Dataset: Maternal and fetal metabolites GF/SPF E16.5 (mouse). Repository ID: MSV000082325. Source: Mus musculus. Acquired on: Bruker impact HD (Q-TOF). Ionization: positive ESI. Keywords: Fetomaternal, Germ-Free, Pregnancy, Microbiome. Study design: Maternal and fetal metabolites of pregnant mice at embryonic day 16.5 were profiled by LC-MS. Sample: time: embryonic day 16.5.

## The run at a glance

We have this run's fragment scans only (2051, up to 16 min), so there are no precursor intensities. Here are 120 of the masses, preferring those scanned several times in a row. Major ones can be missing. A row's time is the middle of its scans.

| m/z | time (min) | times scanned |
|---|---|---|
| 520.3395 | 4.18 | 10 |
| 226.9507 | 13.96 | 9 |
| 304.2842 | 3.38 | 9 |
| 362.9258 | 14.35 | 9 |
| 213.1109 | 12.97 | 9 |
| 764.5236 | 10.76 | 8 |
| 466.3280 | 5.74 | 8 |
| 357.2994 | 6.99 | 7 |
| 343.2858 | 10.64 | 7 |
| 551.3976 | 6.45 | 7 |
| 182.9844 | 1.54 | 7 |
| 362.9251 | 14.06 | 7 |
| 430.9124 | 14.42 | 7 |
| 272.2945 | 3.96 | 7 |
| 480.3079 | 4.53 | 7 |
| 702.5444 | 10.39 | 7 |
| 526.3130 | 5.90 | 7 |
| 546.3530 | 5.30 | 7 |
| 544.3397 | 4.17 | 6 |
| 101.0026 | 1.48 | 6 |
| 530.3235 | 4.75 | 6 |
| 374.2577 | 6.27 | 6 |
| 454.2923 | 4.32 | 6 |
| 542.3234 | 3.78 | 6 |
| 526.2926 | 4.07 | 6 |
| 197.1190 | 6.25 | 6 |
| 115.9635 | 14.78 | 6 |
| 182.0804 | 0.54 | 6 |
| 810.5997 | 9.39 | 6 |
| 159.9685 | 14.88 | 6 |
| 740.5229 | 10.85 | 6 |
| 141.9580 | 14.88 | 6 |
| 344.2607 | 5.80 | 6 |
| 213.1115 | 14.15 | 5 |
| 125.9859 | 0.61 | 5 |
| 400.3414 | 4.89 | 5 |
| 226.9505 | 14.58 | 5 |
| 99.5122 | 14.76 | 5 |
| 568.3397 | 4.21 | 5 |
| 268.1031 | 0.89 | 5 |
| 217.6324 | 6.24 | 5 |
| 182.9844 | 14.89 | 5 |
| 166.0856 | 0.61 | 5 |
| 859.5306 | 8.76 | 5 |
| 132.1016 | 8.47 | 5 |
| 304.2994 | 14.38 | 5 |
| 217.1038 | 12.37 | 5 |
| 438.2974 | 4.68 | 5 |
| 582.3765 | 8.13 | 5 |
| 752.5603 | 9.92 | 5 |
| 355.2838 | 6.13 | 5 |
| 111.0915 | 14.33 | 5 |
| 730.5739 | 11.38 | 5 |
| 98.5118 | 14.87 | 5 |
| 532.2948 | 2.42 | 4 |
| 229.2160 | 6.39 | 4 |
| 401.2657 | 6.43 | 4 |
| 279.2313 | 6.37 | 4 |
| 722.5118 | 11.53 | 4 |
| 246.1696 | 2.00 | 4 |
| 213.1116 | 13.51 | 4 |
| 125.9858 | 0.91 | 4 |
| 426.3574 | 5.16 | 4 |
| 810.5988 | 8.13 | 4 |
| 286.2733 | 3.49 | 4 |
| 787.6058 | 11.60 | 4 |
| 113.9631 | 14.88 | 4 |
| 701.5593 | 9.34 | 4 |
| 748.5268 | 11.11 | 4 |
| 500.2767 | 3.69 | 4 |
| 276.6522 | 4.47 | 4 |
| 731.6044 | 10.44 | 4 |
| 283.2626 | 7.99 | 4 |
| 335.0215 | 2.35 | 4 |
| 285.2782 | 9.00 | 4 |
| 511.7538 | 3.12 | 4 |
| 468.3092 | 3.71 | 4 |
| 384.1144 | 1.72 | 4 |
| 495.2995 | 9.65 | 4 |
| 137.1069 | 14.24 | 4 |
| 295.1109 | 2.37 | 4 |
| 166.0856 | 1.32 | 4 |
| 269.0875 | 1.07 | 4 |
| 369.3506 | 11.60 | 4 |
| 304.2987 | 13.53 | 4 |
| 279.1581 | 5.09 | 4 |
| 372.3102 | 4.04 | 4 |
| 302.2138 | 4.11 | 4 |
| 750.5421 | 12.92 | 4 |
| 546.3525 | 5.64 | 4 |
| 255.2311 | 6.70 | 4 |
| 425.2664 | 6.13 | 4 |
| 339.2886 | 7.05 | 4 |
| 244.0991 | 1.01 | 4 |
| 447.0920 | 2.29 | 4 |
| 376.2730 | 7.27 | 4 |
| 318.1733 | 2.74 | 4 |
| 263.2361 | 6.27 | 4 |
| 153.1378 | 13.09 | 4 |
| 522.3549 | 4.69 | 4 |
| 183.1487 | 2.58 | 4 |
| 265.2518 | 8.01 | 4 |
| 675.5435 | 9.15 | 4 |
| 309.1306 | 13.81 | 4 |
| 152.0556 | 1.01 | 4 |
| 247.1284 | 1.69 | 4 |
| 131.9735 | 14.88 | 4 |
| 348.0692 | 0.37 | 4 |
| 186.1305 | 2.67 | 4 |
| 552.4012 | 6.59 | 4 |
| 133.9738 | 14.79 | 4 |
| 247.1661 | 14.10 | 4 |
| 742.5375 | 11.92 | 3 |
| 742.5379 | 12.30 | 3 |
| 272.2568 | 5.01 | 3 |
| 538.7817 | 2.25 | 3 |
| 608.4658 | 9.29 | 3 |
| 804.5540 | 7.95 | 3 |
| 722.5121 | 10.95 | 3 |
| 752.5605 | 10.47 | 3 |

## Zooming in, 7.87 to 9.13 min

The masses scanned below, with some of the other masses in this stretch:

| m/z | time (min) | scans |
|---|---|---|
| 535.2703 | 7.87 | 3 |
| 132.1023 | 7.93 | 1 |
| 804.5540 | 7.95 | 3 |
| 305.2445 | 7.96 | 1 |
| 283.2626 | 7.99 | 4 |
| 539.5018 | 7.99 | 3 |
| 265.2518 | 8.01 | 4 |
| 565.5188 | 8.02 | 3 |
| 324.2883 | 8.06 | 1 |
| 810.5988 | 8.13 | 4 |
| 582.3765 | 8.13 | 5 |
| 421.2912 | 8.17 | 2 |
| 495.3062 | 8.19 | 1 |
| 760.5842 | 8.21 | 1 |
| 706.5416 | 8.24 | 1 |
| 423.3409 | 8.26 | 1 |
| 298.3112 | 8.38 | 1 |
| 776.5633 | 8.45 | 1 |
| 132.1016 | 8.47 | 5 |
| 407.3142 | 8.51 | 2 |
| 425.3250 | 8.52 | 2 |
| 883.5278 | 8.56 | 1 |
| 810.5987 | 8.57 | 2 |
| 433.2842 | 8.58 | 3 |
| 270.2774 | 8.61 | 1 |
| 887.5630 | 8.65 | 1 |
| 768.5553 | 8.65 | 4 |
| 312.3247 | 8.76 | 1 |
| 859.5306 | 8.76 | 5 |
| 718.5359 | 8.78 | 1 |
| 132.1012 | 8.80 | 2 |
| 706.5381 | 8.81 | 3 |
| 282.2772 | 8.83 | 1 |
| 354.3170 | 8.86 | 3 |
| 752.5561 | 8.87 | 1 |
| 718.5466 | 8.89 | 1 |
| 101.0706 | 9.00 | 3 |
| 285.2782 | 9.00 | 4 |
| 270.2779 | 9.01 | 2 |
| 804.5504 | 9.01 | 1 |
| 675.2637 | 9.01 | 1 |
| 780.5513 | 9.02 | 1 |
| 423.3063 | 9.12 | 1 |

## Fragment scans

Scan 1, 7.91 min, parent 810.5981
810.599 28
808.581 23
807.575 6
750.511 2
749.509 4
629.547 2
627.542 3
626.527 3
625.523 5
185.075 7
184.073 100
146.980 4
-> Likely formula C46H84NO8P ([M+H]+, ion C46H85NO8P+). Estimated probability 0.94.
Assigned peaks: 810.599 C46H85NO8P+ (precursor); 184.073 C5H15NO4P+

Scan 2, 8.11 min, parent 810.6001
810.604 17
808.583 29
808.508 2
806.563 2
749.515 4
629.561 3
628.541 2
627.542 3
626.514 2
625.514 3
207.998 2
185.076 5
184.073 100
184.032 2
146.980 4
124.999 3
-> Likely formula C46H84NO8P ([M+H]+, ion C46H85NO8P+). Estimated probability 0.93.
Assigned peaks: 810.604 C46H85NO8P+ (precursor); 184.073 C5H15NO4P+

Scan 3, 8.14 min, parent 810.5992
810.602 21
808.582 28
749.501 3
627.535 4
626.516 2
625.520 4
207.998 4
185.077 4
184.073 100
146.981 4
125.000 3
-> Likely formula C46H84NO8P ([M+H]+, ion C46H85NO8P+). Estimated probability 0.94.
Assigned peaks: 810.602 C46H85NO8P+ (precursor); 184.073 C5H15NO4P+

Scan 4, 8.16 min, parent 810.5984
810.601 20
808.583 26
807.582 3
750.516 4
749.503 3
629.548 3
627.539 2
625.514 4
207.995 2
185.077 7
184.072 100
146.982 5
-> Likely formula C46H84NO8P ([M+H]+, ion C46H85NO8P+). Estimated probability 0.94.
Assigned peaks: 810.601 C46H85NO8P+ (precursor); 184.072 C5H15NO4P+

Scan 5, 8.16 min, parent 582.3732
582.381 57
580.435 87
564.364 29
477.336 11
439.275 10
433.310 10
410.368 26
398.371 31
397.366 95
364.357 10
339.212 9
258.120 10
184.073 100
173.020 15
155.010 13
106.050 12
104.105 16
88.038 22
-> Losses from the precursor: H2O to 564.364. Low-mass fragments fit 106.050 C3H8NO3+, 88.038 C3H6NO2+.

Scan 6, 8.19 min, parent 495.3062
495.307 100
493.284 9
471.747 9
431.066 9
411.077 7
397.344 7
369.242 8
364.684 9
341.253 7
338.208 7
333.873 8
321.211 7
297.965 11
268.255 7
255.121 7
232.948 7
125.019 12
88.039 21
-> Tentative composition C29H44NaO5+. This ion alone may not settle the call.

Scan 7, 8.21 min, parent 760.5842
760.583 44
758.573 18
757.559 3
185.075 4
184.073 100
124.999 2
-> Level 3: PC 34:1 | C42H82NO8P | [M+H]+.
Assigned peaks: 760.583 C42H83NO8P+ (precursor); 184.073 C5H15NO4P+

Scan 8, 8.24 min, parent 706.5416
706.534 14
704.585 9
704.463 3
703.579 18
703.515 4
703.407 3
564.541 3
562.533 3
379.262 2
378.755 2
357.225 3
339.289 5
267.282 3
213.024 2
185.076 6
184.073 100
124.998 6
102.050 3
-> Likely formula C38H76NO8P ([M+H]+, ion C38H77NO8P+). Estimated probability 0.95.
Assigned peaks: 706.534 C38H77NO8P+ (precursor); 339.289 C21H39O3+; 184.073 C5H15NO4P+; 124.998 C2H6O4P+

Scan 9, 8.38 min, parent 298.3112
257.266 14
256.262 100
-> Likely formula C19H39NO ([M+H]+, ion C19H40NO+). Estimated probability 0.88.
Assigned peaks: 256.262 C16H34NO+ loss of C3H6

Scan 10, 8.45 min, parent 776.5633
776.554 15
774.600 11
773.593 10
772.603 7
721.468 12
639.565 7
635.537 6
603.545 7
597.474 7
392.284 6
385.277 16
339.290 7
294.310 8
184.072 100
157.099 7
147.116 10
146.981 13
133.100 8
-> Low-mass fragments fit 147.116 C11H15+, 133.100 C10H13+.

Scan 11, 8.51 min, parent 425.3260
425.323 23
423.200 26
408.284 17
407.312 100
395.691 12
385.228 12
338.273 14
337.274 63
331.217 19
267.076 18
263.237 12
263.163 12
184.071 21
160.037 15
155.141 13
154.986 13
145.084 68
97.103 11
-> Tentative composition C25H45O5+.

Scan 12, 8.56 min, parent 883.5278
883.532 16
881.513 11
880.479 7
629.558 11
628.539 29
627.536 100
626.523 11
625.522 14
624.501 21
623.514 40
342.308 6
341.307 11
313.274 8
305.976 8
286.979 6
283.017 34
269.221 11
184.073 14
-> Probably PI 36:3, C45H81O13P, as [M+Na]+. Estimated probability 0.75.
Assigned peaks: 883.532 C45H81NaO13P+ (precursor); 627.536 C41H71O4+; 313.274 C19H37O3+; 283.017 C6H13NaO9P+

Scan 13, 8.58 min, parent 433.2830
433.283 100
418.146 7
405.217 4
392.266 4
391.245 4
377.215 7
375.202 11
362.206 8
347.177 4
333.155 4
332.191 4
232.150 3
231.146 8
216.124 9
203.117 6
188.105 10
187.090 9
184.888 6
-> Tentative composition C28H37N2O2+. A better scan would help confirm this.

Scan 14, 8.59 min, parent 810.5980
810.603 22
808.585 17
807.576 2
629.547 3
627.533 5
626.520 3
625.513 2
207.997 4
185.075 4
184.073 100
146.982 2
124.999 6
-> Likely formula C46H84NO8P ([M+H]+, ion C46H85NO8P+). Estimated probability 0.96. Class: Glycerophospholipids.
Assigned peaks: 810.603 C46H85NO8P+ (precursor); 627.533 C41H71O4+; 184.073 C5H15NO4P+; 124.999 C2H6O4P+

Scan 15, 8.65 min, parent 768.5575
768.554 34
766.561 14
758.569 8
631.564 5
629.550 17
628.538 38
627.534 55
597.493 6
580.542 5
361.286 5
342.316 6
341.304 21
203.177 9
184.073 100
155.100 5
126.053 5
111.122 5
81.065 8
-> Tentative composition C43H79NO8P+. Estimated probability 0.83.
Assigned peaks: 768.554 C43H79NO8P+ (precursor); 631.564 C41H75O4+; 629.550 C41H73O4+; 628.538 C37H75NO4P+; 627.534 C41H71O4+; 580.542 C40H70NO+; 342.316 C24H40N+; 341.304 C21H41O3+; 184.073 C5H15NO4P+

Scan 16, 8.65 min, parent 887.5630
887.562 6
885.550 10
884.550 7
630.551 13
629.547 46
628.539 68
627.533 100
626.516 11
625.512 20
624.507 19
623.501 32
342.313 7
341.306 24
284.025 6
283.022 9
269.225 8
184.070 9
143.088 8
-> Probably PI 38:4, C47H83O13P, as [M+H]+. Estimated probability 0.76.
Assigned peaks: 887.562 C47H84O13P+ (precursor); 629.547 C41H73O4+; 628.539 C41H72O4+•; 627.533 C41H71O4+; 341.306 C21H41O3+; 269.225 C20H29+

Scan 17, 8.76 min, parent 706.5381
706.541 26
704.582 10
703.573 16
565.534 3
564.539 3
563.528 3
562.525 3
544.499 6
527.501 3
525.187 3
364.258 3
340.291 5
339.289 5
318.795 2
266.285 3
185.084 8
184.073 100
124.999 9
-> Level 3: PC 30:0 | C38H76NO8P | [M+H]+. Sum composition; the individual chains are not resolved.
Assigned peaks: 706.541 C38H77NO8P+ (precursor); 339.289 C21H39O3+; 184.073 C5H15NO4P+; 124.999 C2H6O4P+

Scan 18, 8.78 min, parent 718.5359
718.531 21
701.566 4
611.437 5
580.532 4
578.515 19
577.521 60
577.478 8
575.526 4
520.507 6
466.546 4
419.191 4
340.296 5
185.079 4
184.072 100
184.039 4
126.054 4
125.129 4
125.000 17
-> The ion is C39H77NO8P+. Estimated probability 1.00.
Assigned peaks: 718.531 C39H77NO8P+ (precursor); 577.521 C37H69O4+; 577.478 C36H65O5+; 520.507 C34H66NO2+; 185.079 C9H13O4+; 184.072 C5H15NO4P+; 184.039 C11H6NO2+; 125.000 C2H6O4P+

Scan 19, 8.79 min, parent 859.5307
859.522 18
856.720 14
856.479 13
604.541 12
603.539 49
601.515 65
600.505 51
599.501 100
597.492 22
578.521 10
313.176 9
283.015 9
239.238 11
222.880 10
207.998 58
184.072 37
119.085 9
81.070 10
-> Low-mass fragments fit 119.085 C9H11+, 81.070 C6H9+.

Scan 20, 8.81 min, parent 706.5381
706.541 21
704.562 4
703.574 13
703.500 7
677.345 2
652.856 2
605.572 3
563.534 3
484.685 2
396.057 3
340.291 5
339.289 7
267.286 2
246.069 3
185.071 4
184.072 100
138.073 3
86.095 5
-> Fragments are those of a phosphatidylcholine. Mass fits PC 30:0, C38H76NO8P, as [M+H]+. Sum composition; the individual chains are not resolved.
Assigned peaks: 706.541 C38H77NO8P+ (precursor); 339.289 C21H39O3+; 184.072 C5H15NO4P+

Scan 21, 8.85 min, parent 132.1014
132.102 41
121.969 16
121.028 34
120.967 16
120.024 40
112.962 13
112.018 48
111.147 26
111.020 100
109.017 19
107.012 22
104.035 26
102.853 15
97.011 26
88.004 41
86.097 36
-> The ion is C6H14NO2+. A better scan would help confirm this. Much of the strong signal is not assigned to this ion.

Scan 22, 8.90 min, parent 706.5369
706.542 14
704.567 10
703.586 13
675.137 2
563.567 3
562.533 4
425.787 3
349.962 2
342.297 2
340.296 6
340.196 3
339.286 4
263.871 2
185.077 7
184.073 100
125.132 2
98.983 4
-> PC 30:0, C38H76NO8P, [M+H]+; phosphatidylcholine by its class-specific fragments.
Assigned peaks: 706.542 C38H77NO8P+ (precursor); 339.286 C21H39O3+; 184.073 C5H15NO4P+

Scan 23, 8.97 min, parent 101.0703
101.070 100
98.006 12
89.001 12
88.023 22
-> Tentative composition C4H9N2O+. A better scan would help confirm this.

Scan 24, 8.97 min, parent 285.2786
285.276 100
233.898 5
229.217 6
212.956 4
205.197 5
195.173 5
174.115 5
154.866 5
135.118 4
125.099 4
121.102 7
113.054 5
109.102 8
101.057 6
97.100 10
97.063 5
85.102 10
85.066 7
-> The ion is C18H37O2+.

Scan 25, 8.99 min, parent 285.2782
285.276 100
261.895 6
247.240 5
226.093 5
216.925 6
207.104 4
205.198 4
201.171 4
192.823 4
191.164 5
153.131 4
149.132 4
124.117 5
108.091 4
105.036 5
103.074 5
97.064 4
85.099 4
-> Likely formula C18H36O2 ([M+H]+, ion C18H37O2+).

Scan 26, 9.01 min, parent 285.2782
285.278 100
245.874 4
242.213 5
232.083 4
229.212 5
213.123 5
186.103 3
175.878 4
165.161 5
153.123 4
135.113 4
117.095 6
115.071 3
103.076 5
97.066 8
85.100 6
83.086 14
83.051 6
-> A weak lead: FA 18:0, C18H36O2, [M+H]+.

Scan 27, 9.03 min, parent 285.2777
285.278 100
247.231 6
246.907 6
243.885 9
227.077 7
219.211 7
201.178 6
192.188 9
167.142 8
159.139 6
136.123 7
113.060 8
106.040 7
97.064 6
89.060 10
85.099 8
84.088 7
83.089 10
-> The ion is C18H37O2+. A better scan would help confirm this.

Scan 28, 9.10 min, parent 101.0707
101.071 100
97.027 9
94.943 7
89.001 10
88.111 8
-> Tentative composition C4H9N2O+.

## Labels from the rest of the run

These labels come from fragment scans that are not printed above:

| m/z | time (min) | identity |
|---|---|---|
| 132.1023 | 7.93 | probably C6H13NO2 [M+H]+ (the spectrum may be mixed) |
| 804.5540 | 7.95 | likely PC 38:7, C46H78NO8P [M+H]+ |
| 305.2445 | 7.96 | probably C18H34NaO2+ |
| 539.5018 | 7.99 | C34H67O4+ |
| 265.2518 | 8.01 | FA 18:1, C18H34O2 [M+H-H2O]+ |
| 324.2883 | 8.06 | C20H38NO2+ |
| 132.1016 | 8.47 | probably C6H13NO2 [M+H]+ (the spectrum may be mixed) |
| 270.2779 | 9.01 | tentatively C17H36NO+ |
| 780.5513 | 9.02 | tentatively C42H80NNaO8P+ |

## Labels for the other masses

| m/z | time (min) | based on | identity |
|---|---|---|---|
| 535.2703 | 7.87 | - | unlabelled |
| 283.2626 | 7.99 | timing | probably [M+H]+ of the molecule that gives 265.2518 (FA 18:1) |
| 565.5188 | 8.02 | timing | probably [2M+H]+ of the molecule that gives 265.2518 (FA 18:1) |
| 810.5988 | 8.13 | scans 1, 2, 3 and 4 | probably C46H84NO8P [M+H]+ |
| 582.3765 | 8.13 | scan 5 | unlabelled |
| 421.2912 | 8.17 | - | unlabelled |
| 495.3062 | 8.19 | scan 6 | tentatively C29H44NaO5+ |
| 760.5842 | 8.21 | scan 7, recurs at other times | PC 34:1, C42H82NO8P [M+H]+ (perhaps background, or a peak's tail) |
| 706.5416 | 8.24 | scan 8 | probably C38H76NO8P [M+H]+ |
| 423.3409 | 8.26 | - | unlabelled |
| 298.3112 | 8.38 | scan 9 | probably C19H39NO [M+H]+ |
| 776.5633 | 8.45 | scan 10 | unlabelled |
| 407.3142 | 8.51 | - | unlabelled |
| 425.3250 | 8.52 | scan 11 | tentatively C25H45O5+ |
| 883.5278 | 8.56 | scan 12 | likely PI 36:3, C45H81O13P [M+Na]+ |
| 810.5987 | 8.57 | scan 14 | probably C46H84NO8P [M+H]+ |
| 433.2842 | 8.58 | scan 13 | tentatively C28H37N2O2+ |
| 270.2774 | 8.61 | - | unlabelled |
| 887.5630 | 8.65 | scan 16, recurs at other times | likely PI 38:4, C47H83O13P [M+H]+ (perhaps background, or a peak's tail) |
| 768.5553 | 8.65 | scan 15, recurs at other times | tentatively C43H79NO8P+ (perhaps background, or a peak's tail) |
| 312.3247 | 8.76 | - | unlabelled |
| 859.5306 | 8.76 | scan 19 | unlabelled |
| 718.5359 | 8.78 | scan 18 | C39H77NO8P+ |
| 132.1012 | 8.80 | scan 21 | probably C6H14NO2+ (the spectrum may be mixed) |
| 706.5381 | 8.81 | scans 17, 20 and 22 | PC 30:0, C38H76NO8P [M+H]+ |
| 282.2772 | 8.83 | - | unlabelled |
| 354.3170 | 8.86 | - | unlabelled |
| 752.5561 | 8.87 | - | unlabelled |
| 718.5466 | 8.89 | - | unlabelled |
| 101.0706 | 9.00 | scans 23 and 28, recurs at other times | tentatively C4H9N2O+ (perhaps background, or a peak's tail) |
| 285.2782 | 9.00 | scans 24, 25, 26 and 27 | tentatively FA 18:0, C18H36O2 [M+H]+ |
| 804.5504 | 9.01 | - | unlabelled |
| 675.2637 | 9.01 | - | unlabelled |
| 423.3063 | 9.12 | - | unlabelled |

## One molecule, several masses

- At 8.01 min, 3 masses probably come from one molecule, FA 18:1 (C18H34O2): 265.2518 [M+H-H2O]+, 283.2626 [M+H]+ and 565.5188 [2M+H]+.